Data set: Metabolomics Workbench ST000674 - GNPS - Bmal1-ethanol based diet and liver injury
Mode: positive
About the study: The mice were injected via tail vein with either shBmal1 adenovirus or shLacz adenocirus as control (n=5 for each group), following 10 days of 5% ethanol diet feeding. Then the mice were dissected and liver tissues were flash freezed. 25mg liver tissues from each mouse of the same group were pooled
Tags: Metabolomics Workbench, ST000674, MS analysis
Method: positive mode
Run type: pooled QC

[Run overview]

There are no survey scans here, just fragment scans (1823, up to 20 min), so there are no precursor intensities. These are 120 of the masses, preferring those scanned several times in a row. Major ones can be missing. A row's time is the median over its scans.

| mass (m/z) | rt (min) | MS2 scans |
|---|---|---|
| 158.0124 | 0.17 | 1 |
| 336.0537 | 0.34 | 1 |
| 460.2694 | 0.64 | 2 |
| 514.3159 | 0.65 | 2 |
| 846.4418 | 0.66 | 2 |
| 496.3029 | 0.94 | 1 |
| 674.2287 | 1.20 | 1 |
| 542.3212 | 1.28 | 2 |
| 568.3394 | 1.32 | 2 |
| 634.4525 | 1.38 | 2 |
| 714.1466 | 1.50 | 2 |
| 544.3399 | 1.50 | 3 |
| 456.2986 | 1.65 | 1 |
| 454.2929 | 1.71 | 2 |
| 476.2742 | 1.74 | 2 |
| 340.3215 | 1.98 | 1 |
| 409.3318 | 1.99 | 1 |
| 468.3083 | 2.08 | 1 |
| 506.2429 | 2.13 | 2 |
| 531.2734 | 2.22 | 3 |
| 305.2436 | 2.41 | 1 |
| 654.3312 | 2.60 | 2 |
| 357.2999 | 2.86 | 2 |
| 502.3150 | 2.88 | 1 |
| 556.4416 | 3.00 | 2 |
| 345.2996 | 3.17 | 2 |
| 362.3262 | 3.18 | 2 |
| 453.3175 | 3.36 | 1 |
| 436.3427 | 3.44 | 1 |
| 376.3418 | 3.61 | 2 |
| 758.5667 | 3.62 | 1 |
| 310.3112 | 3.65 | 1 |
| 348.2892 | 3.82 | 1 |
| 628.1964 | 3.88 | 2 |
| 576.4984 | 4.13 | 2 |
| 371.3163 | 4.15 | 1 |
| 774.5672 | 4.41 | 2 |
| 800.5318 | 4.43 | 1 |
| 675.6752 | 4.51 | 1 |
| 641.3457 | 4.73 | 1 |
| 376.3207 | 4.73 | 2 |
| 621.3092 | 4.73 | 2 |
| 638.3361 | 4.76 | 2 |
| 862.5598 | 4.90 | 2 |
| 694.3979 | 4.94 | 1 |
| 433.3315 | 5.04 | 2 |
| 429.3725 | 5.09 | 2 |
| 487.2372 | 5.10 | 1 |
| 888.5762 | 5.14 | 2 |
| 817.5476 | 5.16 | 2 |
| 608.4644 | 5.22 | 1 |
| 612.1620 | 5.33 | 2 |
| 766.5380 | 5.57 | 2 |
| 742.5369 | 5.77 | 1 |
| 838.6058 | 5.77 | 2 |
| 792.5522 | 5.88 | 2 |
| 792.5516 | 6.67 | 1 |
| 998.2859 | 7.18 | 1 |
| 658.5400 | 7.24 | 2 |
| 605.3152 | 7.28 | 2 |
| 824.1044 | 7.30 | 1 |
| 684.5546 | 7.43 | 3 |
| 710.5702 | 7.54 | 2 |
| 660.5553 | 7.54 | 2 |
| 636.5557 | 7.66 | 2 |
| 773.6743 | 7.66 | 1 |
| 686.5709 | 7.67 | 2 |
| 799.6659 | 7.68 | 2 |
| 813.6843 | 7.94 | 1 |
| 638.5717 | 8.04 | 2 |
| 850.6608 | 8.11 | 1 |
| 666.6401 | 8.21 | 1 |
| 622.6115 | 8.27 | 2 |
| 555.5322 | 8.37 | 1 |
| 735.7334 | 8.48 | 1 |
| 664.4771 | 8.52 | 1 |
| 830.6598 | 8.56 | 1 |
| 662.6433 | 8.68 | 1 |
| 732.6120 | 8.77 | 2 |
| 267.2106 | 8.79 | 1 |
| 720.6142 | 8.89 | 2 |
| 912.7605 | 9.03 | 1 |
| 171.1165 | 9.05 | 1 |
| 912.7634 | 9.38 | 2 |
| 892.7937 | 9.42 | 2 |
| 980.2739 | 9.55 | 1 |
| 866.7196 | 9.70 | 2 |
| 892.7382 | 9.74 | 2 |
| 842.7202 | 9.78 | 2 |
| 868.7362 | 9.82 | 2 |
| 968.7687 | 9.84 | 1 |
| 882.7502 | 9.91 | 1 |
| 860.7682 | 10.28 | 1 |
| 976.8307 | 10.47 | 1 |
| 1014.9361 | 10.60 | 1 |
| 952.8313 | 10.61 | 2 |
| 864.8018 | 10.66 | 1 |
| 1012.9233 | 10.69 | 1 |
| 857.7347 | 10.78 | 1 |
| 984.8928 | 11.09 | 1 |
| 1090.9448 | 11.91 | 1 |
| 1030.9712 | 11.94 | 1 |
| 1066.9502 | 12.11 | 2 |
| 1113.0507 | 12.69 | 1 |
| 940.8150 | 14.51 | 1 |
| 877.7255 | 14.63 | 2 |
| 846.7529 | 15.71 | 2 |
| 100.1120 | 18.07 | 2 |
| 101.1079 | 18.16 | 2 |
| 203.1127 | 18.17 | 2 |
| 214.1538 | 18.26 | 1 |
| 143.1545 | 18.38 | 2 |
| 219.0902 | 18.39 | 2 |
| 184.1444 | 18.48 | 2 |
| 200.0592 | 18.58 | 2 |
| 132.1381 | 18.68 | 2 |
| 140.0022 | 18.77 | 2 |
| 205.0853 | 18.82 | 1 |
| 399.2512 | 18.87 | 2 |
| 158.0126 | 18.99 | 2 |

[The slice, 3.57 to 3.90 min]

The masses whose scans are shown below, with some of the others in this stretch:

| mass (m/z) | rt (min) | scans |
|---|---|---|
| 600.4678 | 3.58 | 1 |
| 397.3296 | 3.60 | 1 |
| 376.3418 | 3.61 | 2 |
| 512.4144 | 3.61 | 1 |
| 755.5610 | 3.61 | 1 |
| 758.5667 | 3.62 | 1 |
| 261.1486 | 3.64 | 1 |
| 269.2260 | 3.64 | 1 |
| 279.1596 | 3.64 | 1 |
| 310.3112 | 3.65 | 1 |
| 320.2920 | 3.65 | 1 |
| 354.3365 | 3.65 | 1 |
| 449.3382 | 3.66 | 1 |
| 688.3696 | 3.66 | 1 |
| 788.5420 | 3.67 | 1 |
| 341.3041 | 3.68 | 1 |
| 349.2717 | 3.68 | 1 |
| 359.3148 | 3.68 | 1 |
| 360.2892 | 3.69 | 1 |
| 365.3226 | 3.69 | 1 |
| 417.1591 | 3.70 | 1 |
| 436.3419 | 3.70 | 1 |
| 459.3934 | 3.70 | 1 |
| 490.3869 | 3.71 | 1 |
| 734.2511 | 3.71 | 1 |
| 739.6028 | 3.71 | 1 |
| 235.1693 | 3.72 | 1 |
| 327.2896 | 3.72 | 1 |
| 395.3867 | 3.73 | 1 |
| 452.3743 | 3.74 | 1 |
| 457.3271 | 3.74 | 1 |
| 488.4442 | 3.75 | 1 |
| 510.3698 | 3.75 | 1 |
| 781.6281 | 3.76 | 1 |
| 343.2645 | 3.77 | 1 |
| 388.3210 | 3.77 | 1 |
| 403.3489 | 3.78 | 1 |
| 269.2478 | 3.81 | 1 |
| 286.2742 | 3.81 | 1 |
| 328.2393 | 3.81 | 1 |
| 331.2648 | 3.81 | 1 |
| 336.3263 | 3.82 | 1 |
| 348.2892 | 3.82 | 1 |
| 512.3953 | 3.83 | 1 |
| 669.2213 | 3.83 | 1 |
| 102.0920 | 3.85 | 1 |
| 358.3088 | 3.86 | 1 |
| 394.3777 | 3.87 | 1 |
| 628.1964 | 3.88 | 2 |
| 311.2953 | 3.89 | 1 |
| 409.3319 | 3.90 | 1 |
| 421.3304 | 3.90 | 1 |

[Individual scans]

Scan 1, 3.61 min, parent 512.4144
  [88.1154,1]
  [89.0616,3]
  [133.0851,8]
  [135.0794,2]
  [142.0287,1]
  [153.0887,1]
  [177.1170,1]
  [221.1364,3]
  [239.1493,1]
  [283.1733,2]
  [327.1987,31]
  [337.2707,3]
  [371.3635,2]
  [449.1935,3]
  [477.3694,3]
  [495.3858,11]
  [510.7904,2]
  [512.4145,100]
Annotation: Ion formula probably C26H58NO8+. This scan alone may not settle the call.

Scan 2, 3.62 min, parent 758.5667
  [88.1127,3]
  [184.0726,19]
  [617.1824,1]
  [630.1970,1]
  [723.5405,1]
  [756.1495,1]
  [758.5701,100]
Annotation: phosphatidylcholine; PC 34:2; C42H80NO8P; [M+H]+.
Fragment ions: 88.1127 = C5H14N+; 184.0726 = C5H15NO4P+; 758.5701 = precursor

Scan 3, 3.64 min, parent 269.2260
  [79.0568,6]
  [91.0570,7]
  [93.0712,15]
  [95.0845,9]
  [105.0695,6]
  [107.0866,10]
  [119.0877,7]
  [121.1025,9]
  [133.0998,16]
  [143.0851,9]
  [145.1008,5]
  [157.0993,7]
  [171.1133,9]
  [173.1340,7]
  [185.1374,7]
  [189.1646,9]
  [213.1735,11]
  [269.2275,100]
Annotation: The ion is C20H29+.

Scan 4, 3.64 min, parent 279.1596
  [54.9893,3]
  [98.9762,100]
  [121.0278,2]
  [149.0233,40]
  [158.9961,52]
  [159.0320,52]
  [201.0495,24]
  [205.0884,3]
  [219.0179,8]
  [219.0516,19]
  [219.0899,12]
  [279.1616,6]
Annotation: Ion formula probably C16H23O4+. Possibly formed in the source. Some main peaks are unassigned, so the spectrum may be mixed.

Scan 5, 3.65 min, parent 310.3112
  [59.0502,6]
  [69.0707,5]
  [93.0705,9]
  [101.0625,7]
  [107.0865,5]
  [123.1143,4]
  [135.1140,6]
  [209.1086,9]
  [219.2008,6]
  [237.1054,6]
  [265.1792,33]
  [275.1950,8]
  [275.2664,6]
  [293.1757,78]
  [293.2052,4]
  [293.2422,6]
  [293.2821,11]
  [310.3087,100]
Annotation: By mass alone: 107.0865 C8H11+, 93.0705 C7H9+, 69.0707 C5H9+, 59.0502 C3H7O+.

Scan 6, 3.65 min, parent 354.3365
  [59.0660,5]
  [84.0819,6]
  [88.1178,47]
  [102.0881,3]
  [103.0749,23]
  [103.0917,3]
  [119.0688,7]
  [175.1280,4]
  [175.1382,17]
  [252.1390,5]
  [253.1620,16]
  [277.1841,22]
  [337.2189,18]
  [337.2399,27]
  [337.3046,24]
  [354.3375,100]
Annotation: Ion formula probably C22H44NO2+. This scan alone may not settle the call.

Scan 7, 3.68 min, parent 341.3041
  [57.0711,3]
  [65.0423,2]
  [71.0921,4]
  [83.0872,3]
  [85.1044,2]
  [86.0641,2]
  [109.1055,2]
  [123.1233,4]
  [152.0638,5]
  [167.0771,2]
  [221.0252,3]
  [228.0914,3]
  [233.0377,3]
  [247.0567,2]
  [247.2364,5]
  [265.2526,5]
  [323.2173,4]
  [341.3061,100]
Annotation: Ion formula probably C21H41O3+.

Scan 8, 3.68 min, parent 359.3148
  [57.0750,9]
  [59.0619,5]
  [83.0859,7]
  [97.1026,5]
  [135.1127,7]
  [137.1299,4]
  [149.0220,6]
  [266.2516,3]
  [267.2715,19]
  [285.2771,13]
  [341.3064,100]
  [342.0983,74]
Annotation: A weak lead: MG 18:0, C21H42O4, [M+H]+. This scan alone may not settle the call. Estimated probability 0.60.
Fragment ions: 83.0859 = C6H11+; 285.2771 = C18H37O2+ loss of C3H6O2; 341.3064 = C21H41O3+ loss of H2O

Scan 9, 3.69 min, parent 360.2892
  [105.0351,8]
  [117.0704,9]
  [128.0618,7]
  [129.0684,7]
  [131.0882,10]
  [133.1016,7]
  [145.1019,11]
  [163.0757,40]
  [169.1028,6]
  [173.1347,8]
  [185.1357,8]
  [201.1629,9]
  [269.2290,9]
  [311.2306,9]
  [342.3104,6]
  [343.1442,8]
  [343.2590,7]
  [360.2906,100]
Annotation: Tentative formulas, best first: C23H38NO2+, score 0.78. If right, neutral C23H37NO2, [M+H]+. Under C23H38NO2+: fragment formulas: 201.1629 C15H21+, 163.0757 C10H11O2+, 145.1019 C11H13+, 133.1016 C10H13+, 117.0704 C9H9+.

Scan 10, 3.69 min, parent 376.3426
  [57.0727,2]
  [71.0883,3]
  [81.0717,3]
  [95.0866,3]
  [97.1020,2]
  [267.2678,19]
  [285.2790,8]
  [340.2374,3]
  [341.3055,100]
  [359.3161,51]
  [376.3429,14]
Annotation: Elutes with scan 8, and together they fit one molecule, C21H42O4, as [M+H]+ there and [M+NH4]+ here. The ion is then C21H46NO4+.
Fragment ions: 267.2678 = C18H35O+; 285.2790 = C18H37O2+ loss of C3H9NO2; 341.3055 = C21H41O3+ loss of H2O + NH3; 359.3161 = C21H43O4+ loss of NH3; 376.3429 = precursor

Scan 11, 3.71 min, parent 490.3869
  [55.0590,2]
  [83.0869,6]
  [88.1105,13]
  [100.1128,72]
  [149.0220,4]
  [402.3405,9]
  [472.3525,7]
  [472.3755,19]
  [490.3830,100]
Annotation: Mass differences fit H2O to 472.3755. By mass alone: 100.1128 C6H14N+.

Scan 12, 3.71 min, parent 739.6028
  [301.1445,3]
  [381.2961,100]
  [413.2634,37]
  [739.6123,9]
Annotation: Appears at about the same time as scan 8, and together they fit one molecule, C21H42O4, as [M+H]+ there and [2M+Na]+ here. The ion is then C42H84NaO8+.
Fragment ions: 381.2961 = C21H42NaO4+; 739.6123 = precursor

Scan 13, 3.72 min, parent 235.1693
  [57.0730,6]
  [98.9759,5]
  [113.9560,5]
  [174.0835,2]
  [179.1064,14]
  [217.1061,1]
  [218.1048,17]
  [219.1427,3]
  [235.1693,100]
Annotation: The ion is C15H23O2+.

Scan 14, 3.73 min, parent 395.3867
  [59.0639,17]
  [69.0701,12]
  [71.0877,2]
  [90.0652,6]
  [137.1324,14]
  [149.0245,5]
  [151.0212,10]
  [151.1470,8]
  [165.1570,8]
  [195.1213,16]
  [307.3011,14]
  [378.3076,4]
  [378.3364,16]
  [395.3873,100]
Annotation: Ion formula probably C26H51O2+. This scan alone may not settle the call.

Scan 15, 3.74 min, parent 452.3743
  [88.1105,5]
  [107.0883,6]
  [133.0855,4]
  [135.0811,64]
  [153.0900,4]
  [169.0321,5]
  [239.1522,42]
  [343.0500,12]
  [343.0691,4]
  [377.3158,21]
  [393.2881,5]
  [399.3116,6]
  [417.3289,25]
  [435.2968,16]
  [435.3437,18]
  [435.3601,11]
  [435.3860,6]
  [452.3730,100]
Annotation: Ion formula probably C27H50NO4+.

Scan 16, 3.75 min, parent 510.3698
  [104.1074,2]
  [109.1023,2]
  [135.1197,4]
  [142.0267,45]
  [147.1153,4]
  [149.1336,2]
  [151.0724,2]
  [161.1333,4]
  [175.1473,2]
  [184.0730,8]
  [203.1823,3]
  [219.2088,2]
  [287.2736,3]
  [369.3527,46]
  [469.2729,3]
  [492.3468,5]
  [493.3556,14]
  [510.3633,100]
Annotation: Mass differences fit C2H8NO4P to 369.3527. By mass alone: 161.1333 C12H17+.

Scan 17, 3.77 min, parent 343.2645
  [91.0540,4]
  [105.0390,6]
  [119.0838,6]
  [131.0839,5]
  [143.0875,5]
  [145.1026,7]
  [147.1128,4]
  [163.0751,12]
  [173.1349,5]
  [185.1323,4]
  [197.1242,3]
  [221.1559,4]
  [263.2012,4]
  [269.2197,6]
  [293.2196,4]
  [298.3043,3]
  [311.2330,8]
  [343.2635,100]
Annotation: By mass alone: 91.0540 C7H7+.

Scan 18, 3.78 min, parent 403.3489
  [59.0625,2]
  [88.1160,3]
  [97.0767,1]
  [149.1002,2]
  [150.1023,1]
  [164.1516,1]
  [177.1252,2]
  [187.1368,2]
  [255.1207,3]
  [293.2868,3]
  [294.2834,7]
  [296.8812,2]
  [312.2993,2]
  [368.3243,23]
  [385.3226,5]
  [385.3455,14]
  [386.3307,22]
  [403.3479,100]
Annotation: By mass alone: 150.1023 C8H12N3+, 97.0767 C5H9N2+.

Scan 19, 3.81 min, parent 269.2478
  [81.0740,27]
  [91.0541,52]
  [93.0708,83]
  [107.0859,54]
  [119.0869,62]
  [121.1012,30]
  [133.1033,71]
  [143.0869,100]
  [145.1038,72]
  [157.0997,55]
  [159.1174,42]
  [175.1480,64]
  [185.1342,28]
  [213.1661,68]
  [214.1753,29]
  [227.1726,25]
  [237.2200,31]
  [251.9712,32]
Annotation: Ion formula probably C17H33O2+.

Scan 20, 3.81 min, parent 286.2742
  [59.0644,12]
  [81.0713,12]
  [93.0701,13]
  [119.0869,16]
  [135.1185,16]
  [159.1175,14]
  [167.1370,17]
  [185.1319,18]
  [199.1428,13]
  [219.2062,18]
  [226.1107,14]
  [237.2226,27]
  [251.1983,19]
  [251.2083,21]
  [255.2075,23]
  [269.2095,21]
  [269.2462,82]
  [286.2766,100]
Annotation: Tentative formulas, best first: C17H36NO2+, score 0.64. If right, neutral C17H35NO2, [M+H]+. Under C17H36NO2+: fragments: 269.2462 C17H33O2+, 237.2226 C16H29O+, 93.0701 C7H9+.

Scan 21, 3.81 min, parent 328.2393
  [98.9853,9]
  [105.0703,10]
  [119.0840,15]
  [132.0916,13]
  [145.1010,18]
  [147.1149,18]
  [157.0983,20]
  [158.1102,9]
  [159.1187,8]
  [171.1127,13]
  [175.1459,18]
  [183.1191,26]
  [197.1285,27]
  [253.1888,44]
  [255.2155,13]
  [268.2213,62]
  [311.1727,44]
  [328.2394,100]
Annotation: By mass alone: 145.1010 C11H13+, 105.0703 C8H9+.

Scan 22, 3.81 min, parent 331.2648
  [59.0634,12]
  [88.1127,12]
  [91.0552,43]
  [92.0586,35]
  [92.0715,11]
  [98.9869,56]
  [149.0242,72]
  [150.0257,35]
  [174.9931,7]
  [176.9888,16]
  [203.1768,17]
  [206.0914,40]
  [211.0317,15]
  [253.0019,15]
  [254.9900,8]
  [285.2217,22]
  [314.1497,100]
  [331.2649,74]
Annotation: By mass alone: 92.0715 C3H10NO2+, 91.0552 C7H7+, 88.1127 C5H14N+.

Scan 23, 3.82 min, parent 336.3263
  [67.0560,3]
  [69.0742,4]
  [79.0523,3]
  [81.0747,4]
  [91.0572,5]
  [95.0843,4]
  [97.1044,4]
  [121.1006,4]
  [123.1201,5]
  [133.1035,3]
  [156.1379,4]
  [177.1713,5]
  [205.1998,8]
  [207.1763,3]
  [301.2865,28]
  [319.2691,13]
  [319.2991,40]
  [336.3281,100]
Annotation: Ion formula probably C22H42NO+.

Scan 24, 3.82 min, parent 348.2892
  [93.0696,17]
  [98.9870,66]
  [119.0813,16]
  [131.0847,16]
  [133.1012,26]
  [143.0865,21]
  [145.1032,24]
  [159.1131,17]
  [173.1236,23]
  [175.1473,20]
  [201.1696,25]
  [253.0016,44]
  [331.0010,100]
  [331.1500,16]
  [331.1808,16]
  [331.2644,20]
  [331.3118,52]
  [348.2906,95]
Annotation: Ion formula probably C22H38NO2+. Some main peaks are unassigned, so the spectrum may be mixed.

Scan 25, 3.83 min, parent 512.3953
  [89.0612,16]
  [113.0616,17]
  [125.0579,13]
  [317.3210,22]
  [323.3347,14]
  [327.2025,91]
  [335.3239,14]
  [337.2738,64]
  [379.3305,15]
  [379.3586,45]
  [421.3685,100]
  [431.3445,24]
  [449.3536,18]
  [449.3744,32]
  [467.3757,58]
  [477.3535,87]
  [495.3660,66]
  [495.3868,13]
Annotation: Ion formula probably C29H54NO6+. Estimated probability 0.65.
Fragment ions: 317.3210 = C23H41+ loss of C6H13NO6; 327.2025 = C17H29NO5+•; 337.2738 = C21H37O3+ loss of C8H17NO3; 379.3586 = C25H47O2+ loss of C4H7NO4; 421.3685 = C27H49O3+ loss of C2H5NO3; 467.3757 = C28H51O5+ loss of CH3NO; 495.3660 = C29H51O6+ loss of NH3

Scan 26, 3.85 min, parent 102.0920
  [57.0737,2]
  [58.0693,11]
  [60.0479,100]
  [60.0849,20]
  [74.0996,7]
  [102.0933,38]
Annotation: Ion formula probably C5H12NO+.

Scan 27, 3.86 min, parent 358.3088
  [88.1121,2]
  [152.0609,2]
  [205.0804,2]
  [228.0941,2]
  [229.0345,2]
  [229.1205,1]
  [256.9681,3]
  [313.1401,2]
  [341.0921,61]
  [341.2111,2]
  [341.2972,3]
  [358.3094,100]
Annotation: Ion formula probably C22H41NNaO+. This ion alone may not settle the call.

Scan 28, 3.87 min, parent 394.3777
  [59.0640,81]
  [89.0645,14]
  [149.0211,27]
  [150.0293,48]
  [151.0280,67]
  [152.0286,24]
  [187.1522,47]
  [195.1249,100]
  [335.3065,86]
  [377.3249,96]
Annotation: Mass differences fit C3H9N to 335.3065. By mass alone: 150.0293 C6H4N3O2+.

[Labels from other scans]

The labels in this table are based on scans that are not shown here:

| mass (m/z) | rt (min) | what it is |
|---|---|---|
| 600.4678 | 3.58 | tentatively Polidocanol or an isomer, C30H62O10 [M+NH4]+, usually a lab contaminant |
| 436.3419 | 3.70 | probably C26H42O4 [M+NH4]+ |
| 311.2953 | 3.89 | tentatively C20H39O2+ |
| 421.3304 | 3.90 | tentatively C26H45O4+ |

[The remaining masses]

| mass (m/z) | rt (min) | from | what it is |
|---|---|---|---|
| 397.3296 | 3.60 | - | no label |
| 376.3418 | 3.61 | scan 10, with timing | probably [M+NH4]+ of the molecule that gives 359.3148 (tentatively MG 18:0) |
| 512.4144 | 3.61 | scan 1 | tentatively C26H58NO8+ |
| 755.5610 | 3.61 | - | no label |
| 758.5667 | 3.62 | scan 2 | PC 34:2, C42H80NO8P [M+H]+ |
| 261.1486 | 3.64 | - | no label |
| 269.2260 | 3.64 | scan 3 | probably C20H29+ |
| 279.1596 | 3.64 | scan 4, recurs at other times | tentatively C16H23O4+ (the spectrum may be mixed) (perhaps background, or a peak's tail) |
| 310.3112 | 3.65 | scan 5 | no label |
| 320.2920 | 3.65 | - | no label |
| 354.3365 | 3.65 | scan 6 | tentatively C22H44NO2+ |
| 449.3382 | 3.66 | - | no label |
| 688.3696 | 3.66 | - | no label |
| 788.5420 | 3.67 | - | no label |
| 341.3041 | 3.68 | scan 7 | tentatively C21H41O3+ |
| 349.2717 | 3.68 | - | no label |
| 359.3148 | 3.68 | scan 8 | tentatively MG 18:0, C21H42O4 [M+H]+ |
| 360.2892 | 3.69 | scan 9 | no label |
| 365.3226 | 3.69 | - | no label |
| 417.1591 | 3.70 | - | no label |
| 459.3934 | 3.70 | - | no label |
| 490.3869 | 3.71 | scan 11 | no label |
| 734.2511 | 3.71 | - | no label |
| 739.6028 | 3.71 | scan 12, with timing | probably [2M+Na]+ of the molecule that gives 359.3148 (tentatively MG 18:0) |
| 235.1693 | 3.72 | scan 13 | probably C15H23O2+ |
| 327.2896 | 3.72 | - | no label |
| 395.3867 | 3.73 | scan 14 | tentatively C26H51O2+ |
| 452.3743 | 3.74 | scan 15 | tentatively C27H50NO4+ |
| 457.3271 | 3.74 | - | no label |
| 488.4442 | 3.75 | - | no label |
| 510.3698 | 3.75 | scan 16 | no label |
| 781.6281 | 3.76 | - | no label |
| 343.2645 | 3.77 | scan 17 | no label |
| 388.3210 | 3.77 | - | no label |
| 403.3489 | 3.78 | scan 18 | no label |
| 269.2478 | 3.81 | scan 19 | tentatively C17H33O2+ |
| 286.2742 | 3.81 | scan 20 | no label |
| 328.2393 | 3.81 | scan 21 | no label |
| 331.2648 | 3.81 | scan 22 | no label |
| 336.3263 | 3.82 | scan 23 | tentatively C22H42NO+ |
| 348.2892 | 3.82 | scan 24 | tentatively C22H38NO2+ (the spectrum may be mixed) |
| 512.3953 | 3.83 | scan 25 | tentatively C29H54NO6+ |
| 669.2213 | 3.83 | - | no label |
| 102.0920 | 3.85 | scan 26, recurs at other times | tentatively C5H12NO+ (perhaps background, or a peak's tail) |
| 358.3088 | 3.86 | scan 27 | tentatively C22H41NNaO+ |
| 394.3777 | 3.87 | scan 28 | no label |
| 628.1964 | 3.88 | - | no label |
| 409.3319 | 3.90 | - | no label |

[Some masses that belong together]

- At 3.68 min, 3 masses probably come from one molecule, tentatively MG 18:0 (C21H42O4): 359.3148 [M+H]+, 376.3418 [M+NH4]+ and 739.6028 [2M+Na]+.